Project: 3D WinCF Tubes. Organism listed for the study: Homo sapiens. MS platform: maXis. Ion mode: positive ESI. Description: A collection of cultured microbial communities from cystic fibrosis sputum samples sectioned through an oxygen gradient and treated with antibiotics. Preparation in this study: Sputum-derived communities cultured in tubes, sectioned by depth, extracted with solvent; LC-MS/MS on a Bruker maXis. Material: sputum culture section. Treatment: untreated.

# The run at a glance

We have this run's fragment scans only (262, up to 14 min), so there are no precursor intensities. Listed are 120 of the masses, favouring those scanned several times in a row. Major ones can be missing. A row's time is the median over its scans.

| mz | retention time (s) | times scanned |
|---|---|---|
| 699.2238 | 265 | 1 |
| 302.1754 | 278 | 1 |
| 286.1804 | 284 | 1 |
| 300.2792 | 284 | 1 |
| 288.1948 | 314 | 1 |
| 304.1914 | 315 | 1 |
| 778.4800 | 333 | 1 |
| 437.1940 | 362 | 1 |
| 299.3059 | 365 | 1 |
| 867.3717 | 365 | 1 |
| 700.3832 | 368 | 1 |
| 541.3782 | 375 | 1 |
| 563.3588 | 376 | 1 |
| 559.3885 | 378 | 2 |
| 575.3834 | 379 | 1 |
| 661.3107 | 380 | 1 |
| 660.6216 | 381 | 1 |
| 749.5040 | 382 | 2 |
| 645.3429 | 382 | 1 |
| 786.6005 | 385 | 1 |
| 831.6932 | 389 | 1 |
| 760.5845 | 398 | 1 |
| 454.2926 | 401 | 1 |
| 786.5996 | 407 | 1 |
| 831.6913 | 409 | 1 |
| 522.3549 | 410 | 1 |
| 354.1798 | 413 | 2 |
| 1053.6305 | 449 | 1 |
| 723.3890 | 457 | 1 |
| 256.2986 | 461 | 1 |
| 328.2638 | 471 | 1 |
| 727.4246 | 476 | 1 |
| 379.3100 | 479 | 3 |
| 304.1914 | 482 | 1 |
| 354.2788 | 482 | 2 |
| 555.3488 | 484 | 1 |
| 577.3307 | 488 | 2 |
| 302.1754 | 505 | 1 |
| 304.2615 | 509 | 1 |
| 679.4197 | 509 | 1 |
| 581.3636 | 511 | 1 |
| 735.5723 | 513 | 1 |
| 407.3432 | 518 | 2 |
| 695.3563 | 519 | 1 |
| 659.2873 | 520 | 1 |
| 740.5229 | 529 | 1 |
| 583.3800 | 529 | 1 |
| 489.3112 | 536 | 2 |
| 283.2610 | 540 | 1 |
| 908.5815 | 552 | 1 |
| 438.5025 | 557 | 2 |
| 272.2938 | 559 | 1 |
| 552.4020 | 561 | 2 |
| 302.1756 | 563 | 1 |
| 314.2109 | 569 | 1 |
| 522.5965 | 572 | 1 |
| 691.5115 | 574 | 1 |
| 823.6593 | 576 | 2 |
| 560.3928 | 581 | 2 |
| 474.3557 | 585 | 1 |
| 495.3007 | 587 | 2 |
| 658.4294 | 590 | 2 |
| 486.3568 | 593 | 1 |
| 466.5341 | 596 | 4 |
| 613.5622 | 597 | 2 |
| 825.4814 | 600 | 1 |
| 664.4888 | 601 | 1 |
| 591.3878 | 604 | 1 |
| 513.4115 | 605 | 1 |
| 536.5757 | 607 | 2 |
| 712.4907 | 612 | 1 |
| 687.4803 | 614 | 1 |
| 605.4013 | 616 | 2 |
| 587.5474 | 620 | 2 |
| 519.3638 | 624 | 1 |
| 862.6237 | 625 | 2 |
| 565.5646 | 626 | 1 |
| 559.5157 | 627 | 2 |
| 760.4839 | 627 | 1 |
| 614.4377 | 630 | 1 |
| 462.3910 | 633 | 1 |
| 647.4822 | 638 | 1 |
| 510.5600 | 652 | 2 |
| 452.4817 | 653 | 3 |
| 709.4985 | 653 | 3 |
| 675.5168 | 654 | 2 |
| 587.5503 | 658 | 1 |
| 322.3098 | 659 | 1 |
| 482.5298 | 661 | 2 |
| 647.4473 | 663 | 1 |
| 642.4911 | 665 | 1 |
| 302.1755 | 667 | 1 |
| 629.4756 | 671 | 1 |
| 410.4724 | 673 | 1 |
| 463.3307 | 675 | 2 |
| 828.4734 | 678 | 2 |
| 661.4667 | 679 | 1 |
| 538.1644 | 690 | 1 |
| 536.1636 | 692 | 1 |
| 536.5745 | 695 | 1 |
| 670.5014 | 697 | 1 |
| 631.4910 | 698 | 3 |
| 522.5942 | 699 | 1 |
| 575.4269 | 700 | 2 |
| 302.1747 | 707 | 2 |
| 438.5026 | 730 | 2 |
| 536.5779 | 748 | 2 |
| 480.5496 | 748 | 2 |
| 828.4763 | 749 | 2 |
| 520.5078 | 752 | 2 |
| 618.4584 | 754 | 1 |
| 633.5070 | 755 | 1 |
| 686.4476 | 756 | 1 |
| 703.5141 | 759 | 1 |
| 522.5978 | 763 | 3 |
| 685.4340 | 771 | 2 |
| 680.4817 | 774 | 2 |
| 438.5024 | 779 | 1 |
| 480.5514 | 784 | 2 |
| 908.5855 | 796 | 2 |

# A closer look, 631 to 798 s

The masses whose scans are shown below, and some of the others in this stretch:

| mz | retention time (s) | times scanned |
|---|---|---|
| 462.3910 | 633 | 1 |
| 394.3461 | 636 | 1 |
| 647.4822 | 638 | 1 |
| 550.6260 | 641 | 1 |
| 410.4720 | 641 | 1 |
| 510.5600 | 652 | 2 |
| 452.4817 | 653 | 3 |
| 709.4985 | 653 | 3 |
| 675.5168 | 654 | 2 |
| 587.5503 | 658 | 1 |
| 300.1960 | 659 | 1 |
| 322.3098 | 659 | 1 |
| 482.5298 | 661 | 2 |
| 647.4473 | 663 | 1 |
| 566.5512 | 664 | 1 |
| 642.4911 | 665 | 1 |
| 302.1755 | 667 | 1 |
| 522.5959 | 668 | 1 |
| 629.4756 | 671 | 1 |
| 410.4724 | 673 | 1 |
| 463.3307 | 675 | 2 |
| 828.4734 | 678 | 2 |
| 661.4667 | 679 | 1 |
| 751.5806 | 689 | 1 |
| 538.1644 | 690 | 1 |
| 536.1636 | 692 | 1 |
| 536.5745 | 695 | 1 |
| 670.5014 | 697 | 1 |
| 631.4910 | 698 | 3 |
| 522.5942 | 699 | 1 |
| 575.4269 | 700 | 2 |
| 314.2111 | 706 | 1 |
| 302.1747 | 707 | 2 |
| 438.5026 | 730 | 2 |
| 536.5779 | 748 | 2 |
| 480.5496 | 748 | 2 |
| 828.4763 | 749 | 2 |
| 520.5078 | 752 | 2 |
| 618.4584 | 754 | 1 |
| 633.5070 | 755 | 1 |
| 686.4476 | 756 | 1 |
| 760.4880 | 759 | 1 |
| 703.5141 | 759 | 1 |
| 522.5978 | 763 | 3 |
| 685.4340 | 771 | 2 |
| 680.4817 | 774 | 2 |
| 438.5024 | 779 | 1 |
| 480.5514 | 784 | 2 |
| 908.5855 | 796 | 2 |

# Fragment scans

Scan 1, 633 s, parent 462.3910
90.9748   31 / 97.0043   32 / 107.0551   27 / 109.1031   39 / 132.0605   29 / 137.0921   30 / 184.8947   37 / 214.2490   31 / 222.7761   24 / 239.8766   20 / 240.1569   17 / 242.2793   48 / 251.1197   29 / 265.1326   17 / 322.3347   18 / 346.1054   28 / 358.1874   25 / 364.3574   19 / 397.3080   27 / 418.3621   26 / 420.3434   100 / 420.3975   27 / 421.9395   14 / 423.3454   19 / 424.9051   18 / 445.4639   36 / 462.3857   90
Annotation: Composition C27H53NNaO3+; not identified further. Another ion of the same compound would help confirm this.

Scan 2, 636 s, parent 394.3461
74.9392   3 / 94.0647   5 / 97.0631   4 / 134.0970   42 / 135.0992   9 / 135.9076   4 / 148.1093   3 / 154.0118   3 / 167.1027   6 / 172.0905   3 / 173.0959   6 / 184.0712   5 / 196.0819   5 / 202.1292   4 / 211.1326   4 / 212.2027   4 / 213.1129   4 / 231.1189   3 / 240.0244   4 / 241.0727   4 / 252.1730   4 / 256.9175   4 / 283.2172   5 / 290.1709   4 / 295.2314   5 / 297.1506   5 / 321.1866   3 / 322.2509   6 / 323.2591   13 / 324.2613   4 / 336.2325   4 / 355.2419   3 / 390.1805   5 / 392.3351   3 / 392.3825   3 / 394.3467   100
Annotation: [M+H]+ of C28H43N; a weak lead is DODPA, CC(C)(C)CC(C)(C)c1ccc(Nc2ccc(C(C)(C)CC(C)(C)C)cc2)cc1 or something close to it. Likely class: Benzene and substituted derivatives.
Assigned peaks: 394.3467 precursor; 322.2509 C23H32N+; 252.1730 C18H22N+; 134.0970 C9H12N+; 94.0647 C6H8N+
Candidates for C28H43N [M+H]+, with the chance of each: DODPA, CC(C)(C)CC(C)(C)c1ccc(Nc2ccc(C(C)(C)CC(C)(C)C)cc2)cc1: 0.27; other: 0.73

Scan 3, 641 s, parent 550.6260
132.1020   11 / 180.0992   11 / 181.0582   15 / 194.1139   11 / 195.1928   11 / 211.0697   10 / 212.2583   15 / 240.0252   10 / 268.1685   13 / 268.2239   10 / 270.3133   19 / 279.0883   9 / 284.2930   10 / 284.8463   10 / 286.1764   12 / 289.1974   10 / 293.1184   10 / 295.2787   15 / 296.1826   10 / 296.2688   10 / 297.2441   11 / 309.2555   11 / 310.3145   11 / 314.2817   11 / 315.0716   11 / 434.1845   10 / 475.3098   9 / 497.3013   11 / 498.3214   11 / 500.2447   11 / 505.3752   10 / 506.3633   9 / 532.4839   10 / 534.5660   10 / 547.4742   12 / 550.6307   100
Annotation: Best ion formula, uncertain: C38H80N+. Much of the strong signal is not assigned to this ion.

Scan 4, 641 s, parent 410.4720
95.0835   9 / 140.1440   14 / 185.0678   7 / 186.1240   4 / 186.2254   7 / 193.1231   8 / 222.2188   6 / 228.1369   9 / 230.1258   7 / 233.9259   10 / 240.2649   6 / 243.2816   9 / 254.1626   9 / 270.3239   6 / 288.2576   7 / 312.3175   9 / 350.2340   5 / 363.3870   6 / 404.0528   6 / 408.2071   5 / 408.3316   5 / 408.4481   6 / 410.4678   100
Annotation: Best ion formula, uncertain: C28H60N+. This scan alone may not settle the call.

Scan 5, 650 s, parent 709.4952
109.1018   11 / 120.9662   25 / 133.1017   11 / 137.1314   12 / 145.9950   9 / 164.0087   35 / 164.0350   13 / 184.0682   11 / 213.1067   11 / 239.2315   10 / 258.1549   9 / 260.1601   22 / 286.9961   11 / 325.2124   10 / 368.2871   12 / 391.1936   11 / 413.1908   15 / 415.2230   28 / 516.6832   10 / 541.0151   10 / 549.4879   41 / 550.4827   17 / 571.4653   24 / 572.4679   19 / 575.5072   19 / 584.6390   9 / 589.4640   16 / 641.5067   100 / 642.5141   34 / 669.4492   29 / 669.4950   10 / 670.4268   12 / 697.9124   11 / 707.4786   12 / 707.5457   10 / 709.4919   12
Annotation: By mass alone: 133.1017 C10H13+, 109.1018 C8H13+.

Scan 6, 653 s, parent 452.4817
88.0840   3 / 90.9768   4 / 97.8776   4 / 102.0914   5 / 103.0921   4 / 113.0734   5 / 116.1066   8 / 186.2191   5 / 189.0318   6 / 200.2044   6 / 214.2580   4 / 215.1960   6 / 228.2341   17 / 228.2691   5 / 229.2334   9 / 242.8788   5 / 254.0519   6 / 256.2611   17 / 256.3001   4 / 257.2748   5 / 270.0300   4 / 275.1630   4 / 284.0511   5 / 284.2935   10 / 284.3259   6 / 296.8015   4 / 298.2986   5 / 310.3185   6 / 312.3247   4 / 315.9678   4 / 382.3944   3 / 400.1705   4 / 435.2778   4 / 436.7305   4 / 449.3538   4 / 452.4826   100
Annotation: Best ion formula, uncertain: C30H62NO+. This scan alone may not settle the call.

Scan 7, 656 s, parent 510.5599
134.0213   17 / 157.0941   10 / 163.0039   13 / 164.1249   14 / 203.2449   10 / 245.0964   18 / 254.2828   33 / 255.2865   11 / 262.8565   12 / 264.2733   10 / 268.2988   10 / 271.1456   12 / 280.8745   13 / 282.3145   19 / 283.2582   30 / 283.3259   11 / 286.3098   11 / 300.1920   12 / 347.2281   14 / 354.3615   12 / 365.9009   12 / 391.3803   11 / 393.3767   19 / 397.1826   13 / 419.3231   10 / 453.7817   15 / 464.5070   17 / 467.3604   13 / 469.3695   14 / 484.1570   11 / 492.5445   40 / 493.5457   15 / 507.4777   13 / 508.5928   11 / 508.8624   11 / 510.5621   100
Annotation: Best ion formula, uncertain: C34H72NO+. Much of the strong signal is not assigned to this ion.

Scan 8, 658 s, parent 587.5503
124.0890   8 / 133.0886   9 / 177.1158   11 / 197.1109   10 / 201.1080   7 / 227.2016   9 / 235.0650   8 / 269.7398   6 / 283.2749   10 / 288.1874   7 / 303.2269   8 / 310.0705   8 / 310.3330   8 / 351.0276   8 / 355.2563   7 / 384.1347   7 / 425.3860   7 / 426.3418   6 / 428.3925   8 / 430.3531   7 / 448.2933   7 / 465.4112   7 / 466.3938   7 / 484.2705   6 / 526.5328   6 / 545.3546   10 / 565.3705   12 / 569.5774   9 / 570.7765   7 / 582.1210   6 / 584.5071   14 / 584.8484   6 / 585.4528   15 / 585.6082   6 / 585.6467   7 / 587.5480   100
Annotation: Composition C36H72N2NaO2+; not identified further. Another ion of the same compound would help confirm this.

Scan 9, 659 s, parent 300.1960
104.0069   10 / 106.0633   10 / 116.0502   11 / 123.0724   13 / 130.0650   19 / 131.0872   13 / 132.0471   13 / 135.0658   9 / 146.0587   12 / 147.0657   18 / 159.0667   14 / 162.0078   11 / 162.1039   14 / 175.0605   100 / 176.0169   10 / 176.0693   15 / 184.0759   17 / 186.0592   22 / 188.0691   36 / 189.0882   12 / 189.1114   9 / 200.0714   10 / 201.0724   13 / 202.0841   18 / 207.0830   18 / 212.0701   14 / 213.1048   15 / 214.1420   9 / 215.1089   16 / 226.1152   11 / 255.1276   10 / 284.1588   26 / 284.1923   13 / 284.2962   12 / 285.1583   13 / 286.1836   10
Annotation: Best ion formula, uncertain: C19H26NO2+. Much of the strong signal is not assigned to this ion.

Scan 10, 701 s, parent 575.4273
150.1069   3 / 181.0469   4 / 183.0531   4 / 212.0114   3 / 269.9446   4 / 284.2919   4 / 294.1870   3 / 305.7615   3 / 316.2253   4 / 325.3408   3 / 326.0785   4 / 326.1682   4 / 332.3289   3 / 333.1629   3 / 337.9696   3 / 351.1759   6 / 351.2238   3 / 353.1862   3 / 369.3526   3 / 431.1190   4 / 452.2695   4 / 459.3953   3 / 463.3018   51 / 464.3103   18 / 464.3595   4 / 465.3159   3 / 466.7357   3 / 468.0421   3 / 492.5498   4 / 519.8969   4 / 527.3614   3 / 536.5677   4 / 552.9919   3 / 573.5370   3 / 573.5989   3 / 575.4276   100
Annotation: Best ion formula, uncertain: C33H60NaO6+.
Assigned peaks: 575.4276 precursor; 463.3018 C25H44NaO6+; 369.3526 C27H45+; 351.1759 C17H28NaO6+; 181.0469 C7H10NaO4+

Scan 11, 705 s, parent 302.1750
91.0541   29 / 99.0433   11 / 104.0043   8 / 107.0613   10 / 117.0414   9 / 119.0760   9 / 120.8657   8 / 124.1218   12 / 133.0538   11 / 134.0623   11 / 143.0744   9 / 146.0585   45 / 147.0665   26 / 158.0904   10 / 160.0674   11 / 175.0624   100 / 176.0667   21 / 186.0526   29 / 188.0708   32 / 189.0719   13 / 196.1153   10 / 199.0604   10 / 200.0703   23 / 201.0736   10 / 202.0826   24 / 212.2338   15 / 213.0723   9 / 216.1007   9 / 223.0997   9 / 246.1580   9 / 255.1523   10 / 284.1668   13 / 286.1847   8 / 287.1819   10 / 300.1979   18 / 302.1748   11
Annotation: C18H24NO3+; most likely C18H23NO3 as [M+H]+. No structure assigned.
Assigned peaks: 302.1748 precursor; 216.1007 C13H14NO2+; 200.0703 C12H10NO2+; 188.0708 C11H10NO2+; 146.0585 C9H8NO+; 99.0433 C5H7O2+; 91.0541 C7H7+

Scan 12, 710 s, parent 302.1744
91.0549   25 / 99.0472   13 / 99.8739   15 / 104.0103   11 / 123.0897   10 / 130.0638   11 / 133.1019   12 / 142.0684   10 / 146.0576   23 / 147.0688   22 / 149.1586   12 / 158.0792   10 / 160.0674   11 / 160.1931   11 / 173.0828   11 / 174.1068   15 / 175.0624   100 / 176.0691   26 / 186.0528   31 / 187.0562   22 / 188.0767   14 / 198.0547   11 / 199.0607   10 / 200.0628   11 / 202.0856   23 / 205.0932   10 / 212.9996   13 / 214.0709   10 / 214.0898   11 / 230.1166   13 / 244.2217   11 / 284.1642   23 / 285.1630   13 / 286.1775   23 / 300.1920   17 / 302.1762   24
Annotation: C18H24NO3+; most likely C18H23NO3 as [M+H]+. No structure assigned.
Assigned peaks: 302.1762 precursor; 284.1642 C18H22NO2+; 230.1166 C14H16NO2+; 202.0856 C12H12NO2+; 186.0528 C11H8NO2+; 176.0691 C10H10NO2+; 133.1019 C10H13+; 130.0638 C9H8N+; 91.0549 C7H7+

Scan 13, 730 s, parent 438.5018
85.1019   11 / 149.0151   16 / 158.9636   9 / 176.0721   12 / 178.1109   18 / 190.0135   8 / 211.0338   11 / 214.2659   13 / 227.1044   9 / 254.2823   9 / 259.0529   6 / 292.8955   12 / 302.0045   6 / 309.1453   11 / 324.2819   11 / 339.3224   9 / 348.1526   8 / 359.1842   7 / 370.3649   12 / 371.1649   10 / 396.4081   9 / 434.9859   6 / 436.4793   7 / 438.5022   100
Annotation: Best ion formula, uncertain: C30H64N+. This scan alone may not settle the call.

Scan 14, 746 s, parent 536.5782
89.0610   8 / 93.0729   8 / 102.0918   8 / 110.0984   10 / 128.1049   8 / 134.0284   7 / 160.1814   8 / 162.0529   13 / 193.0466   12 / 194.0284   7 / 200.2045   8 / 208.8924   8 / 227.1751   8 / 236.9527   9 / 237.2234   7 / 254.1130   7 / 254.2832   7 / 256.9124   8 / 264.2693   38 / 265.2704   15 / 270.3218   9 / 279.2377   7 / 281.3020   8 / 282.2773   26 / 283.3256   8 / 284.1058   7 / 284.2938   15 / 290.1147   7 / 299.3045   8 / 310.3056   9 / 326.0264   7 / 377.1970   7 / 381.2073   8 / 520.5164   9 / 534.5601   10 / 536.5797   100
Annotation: Best ion formula, uncertain: C36H74NO+. This scan alone may not settle the call.

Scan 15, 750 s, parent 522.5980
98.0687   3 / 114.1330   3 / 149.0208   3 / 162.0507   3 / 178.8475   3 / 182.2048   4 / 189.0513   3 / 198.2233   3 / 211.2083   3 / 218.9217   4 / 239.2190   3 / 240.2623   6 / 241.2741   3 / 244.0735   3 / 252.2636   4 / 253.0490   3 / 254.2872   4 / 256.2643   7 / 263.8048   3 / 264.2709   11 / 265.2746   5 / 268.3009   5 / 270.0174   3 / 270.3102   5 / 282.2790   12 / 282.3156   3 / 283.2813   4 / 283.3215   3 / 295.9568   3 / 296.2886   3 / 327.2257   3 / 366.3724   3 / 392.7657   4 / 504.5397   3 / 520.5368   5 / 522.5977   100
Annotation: Best ion formula, uncertain: C36H76N+.

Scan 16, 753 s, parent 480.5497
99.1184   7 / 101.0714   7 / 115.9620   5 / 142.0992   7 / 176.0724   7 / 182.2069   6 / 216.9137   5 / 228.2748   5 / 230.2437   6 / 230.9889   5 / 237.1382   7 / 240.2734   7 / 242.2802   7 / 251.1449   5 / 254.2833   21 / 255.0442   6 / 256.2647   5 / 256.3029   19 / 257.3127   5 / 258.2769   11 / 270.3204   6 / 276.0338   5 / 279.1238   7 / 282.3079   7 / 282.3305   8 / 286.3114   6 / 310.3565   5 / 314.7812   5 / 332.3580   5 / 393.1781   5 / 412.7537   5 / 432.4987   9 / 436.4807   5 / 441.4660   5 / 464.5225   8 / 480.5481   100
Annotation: Best ion formula, uncertain: C33H70N+.

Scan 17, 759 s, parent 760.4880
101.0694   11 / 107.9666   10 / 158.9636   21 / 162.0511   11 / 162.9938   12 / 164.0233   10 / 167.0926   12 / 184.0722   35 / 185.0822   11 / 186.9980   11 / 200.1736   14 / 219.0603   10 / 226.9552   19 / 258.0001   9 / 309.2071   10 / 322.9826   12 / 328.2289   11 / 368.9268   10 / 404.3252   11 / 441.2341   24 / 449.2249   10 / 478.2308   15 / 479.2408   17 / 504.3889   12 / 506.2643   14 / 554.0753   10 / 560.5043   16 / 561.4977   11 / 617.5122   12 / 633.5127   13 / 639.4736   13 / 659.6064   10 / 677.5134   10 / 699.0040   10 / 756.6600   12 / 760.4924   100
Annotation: Precursor ion composition C43H71NO8P+; no structure assigned.
Assigned peaks: 760.4924 precursor; 639.4736 C37H68O6P+; 617.5122 C39H69O5+; 561.4977 C40H65O+; 560.5043 C36H66NO3+; 506.2643 C27H41NO6P+; 478.2308 C25H37NO6P+; 449.2249 C21H38O8P+; 404.3252 C22H47NO3P+; 219.0603 C5H16O7P+; 186.9980 C3H8O7P+; 184.0722 C5H15NO4P+

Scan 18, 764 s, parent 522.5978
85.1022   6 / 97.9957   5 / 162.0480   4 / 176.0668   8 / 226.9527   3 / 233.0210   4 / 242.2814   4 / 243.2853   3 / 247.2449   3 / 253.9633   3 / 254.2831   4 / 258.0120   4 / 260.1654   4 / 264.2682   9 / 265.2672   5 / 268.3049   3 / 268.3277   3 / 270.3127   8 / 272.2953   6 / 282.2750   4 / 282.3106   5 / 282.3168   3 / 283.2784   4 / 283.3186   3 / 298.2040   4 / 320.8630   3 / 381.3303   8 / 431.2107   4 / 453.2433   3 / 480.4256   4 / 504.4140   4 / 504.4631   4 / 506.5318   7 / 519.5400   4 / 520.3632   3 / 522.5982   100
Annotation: Best ion formula, uncertain: C36H76N+.

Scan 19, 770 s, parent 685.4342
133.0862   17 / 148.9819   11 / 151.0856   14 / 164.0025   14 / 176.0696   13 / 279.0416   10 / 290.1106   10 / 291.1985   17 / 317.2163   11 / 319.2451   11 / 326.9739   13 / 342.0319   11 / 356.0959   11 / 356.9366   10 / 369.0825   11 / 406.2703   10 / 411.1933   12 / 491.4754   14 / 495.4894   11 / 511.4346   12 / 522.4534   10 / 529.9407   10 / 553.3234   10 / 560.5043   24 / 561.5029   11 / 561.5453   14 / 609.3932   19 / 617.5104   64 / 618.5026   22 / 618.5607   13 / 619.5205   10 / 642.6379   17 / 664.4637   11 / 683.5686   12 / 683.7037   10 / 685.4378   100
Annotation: Composition C42H63NaO4P+; not identified further. Another ion of the same compound would help confirm this. Much of the strong signal is not assigned to this ion.

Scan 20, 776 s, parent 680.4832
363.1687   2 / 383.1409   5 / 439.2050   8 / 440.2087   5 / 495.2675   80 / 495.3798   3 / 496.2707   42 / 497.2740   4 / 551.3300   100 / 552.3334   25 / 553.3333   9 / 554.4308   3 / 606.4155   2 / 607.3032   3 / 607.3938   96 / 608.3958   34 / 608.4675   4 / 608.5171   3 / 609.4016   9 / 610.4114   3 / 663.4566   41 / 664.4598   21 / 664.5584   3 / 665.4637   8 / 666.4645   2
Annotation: Likely Tris(2,4-di-tert-butylphenyl)phosphate, CC(C)(C)c1ccc(OP(=O)(Oc2ccc(C(C)(C)C)cc2C(C)(C)C)Oc2ccc(C(C)(C)C)cc2C(C)(C)C)c(C(C)(C)C)c1 (C42H63O4P, [M+NH4]+).
Assigned peaks: 663.4566 C42H64O4P+; 607.3938 C38H56O4P+; 551.3300 C34H48O4P+; 495.2675 C30H40O4P+; 439.2050 C26H32O4P+; 383.1409 C22H24O4P+
Candidates for C42H63O4P [M+NH4]+, with the chance of each: Tris(2,4-di-tert-butylphenyl)phosphate, CC(C)(C)c1ccc(OP(=O)(Oc2ccc(C(C)(C)C)cc2C(C)(C)C)Oc2ccc(C(C)(C)C)cc2C(C)(C)C)c(C(C)(C)C)c1: 0.80; other: 0.20

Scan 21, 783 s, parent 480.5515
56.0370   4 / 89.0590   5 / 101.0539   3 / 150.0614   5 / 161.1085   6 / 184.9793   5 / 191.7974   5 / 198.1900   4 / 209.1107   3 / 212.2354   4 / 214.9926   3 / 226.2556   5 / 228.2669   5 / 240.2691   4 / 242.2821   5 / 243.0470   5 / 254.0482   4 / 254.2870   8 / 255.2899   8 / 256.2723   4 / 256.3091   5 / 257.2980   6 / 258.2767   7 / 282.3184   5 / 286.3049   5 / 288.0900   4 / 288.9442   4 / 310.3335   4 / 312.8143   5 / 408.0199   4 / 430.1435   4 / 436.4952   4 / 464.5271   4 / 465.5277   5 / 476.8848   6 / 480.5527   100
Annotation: Best ion formula, uncertain: C33H70N+. This scan alone may not settle the call.

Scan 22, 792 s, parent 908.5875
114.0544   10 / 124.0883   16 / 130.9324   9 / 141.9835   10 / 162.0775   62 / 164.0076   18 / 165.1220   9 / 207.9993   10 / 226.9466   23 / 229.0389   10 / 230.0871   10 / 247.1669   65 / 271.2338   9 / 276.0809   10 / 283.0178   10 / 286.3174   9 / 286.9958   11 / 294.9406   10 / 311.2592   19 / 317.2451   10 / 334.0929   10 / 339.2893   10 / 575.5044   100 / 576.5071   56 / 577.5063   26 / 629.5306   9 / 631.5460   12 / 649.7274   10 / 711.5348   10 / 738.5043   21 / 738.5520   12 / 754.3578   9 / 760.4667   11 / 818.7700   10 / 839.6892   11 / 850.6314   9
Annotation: By mass alone: 165.1220 C6H17N2O3+, 114.0544 C5H8NO2+.

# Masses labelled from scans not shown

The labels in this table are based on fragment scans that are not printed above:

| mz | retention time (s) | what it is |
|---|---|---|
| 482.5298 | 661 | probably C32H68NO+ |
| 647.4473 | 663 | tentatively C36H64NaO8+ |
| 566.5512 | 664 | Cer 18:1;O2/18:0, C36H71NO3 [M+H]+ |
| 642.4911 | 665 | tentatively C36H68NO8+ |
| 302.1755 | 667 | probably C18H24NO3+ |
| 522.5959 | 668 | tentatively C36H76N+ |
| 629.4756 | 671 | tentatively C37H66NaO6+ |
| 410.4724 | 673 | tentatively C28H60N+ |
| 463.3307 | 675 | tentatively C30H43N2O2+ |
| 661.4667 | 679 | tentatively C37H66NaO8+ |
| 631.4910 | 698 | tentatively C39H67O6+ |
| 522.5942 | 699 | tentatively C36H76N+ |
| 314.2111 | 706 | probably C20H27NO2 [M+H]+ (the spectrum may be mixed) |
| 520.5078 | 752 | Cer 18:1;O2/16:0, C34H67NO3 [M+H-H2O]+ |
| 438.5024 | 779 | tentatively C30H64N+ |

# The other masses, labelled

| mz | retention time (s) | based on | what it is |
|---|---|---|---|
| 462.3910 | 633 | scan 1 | probably C27H53NNaO3+ |
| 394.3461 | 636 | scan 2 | tentatively DODPA or an isomer, C28H43N [M+H]+, usually a lab contaminant |
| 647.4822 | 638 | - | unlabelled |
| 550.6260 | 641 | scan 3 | tentatively C38H80N+ (the spectrum may be mixed) |
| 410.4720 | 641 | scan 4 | tentatively C28H60N+ |
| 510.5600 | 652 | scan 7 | tentatively C34H72NO+ (the spectrum may be mixed) |
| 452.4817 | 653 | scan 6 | tentatively C30H62NO+ |
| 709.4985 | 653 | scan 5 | unlabelled |
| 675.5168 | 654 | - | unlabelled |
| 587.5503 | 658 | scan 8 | probably C36H72N2NaO2+ |
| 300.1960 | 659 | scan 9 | tentatively C19H26NO2+ (the spectrum may be mixed) |
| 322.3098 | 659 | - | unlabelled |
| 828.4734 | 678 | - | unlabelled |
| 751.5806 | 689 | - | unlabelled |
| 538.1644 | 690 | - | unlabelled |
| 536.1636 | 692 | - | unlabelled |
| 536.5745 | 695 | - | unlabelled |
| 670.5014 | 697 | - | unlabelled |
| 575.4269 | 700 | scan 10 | tentatively C33H60NaO6+ |
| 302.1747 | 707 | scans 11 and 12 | probably C18H23NO3 [M+H]+ |
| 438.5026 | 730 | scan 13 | tentatively C30H64N+ |
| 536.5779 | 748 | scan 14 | tentatively C36H74NO+ |
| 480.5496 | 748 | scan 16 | tentatively C33H70N+ |
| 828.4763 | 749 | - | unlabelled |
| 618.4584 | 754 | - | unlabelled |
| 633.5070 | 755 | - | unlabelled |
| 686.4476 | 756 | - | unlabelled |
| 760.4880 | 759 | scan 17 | C43H71NO8P+ |
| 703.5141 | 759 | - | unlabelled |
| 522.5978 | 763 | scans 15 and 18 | tentatively C36H76N+ |
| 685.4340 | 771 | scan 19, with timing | probably [M+Na]+ of the molecule that gives 680.4817 (likely Tris(2,4-di-tert-butylphenyl)phosphate), usually a lab contaminant |
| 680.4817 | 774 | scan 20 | likely Tris(2,4-di-tert-butylphenyl)phosphate, C42H63O4P [M+NH4]+, usually a lab contaminant |
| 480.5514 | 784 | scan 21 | tentatively C33H70N+ |
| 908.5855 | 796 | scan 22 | unlabelled |

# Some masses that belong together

- At 774 s, 2 masses probably come from one molecule, likely Tris(2,4-di-tert-butylphenyl)phosphate (C42H63O4P), usually a lab contaminant: 680.4817 [M+NH4]+ and 685.4340 [M+Na]+.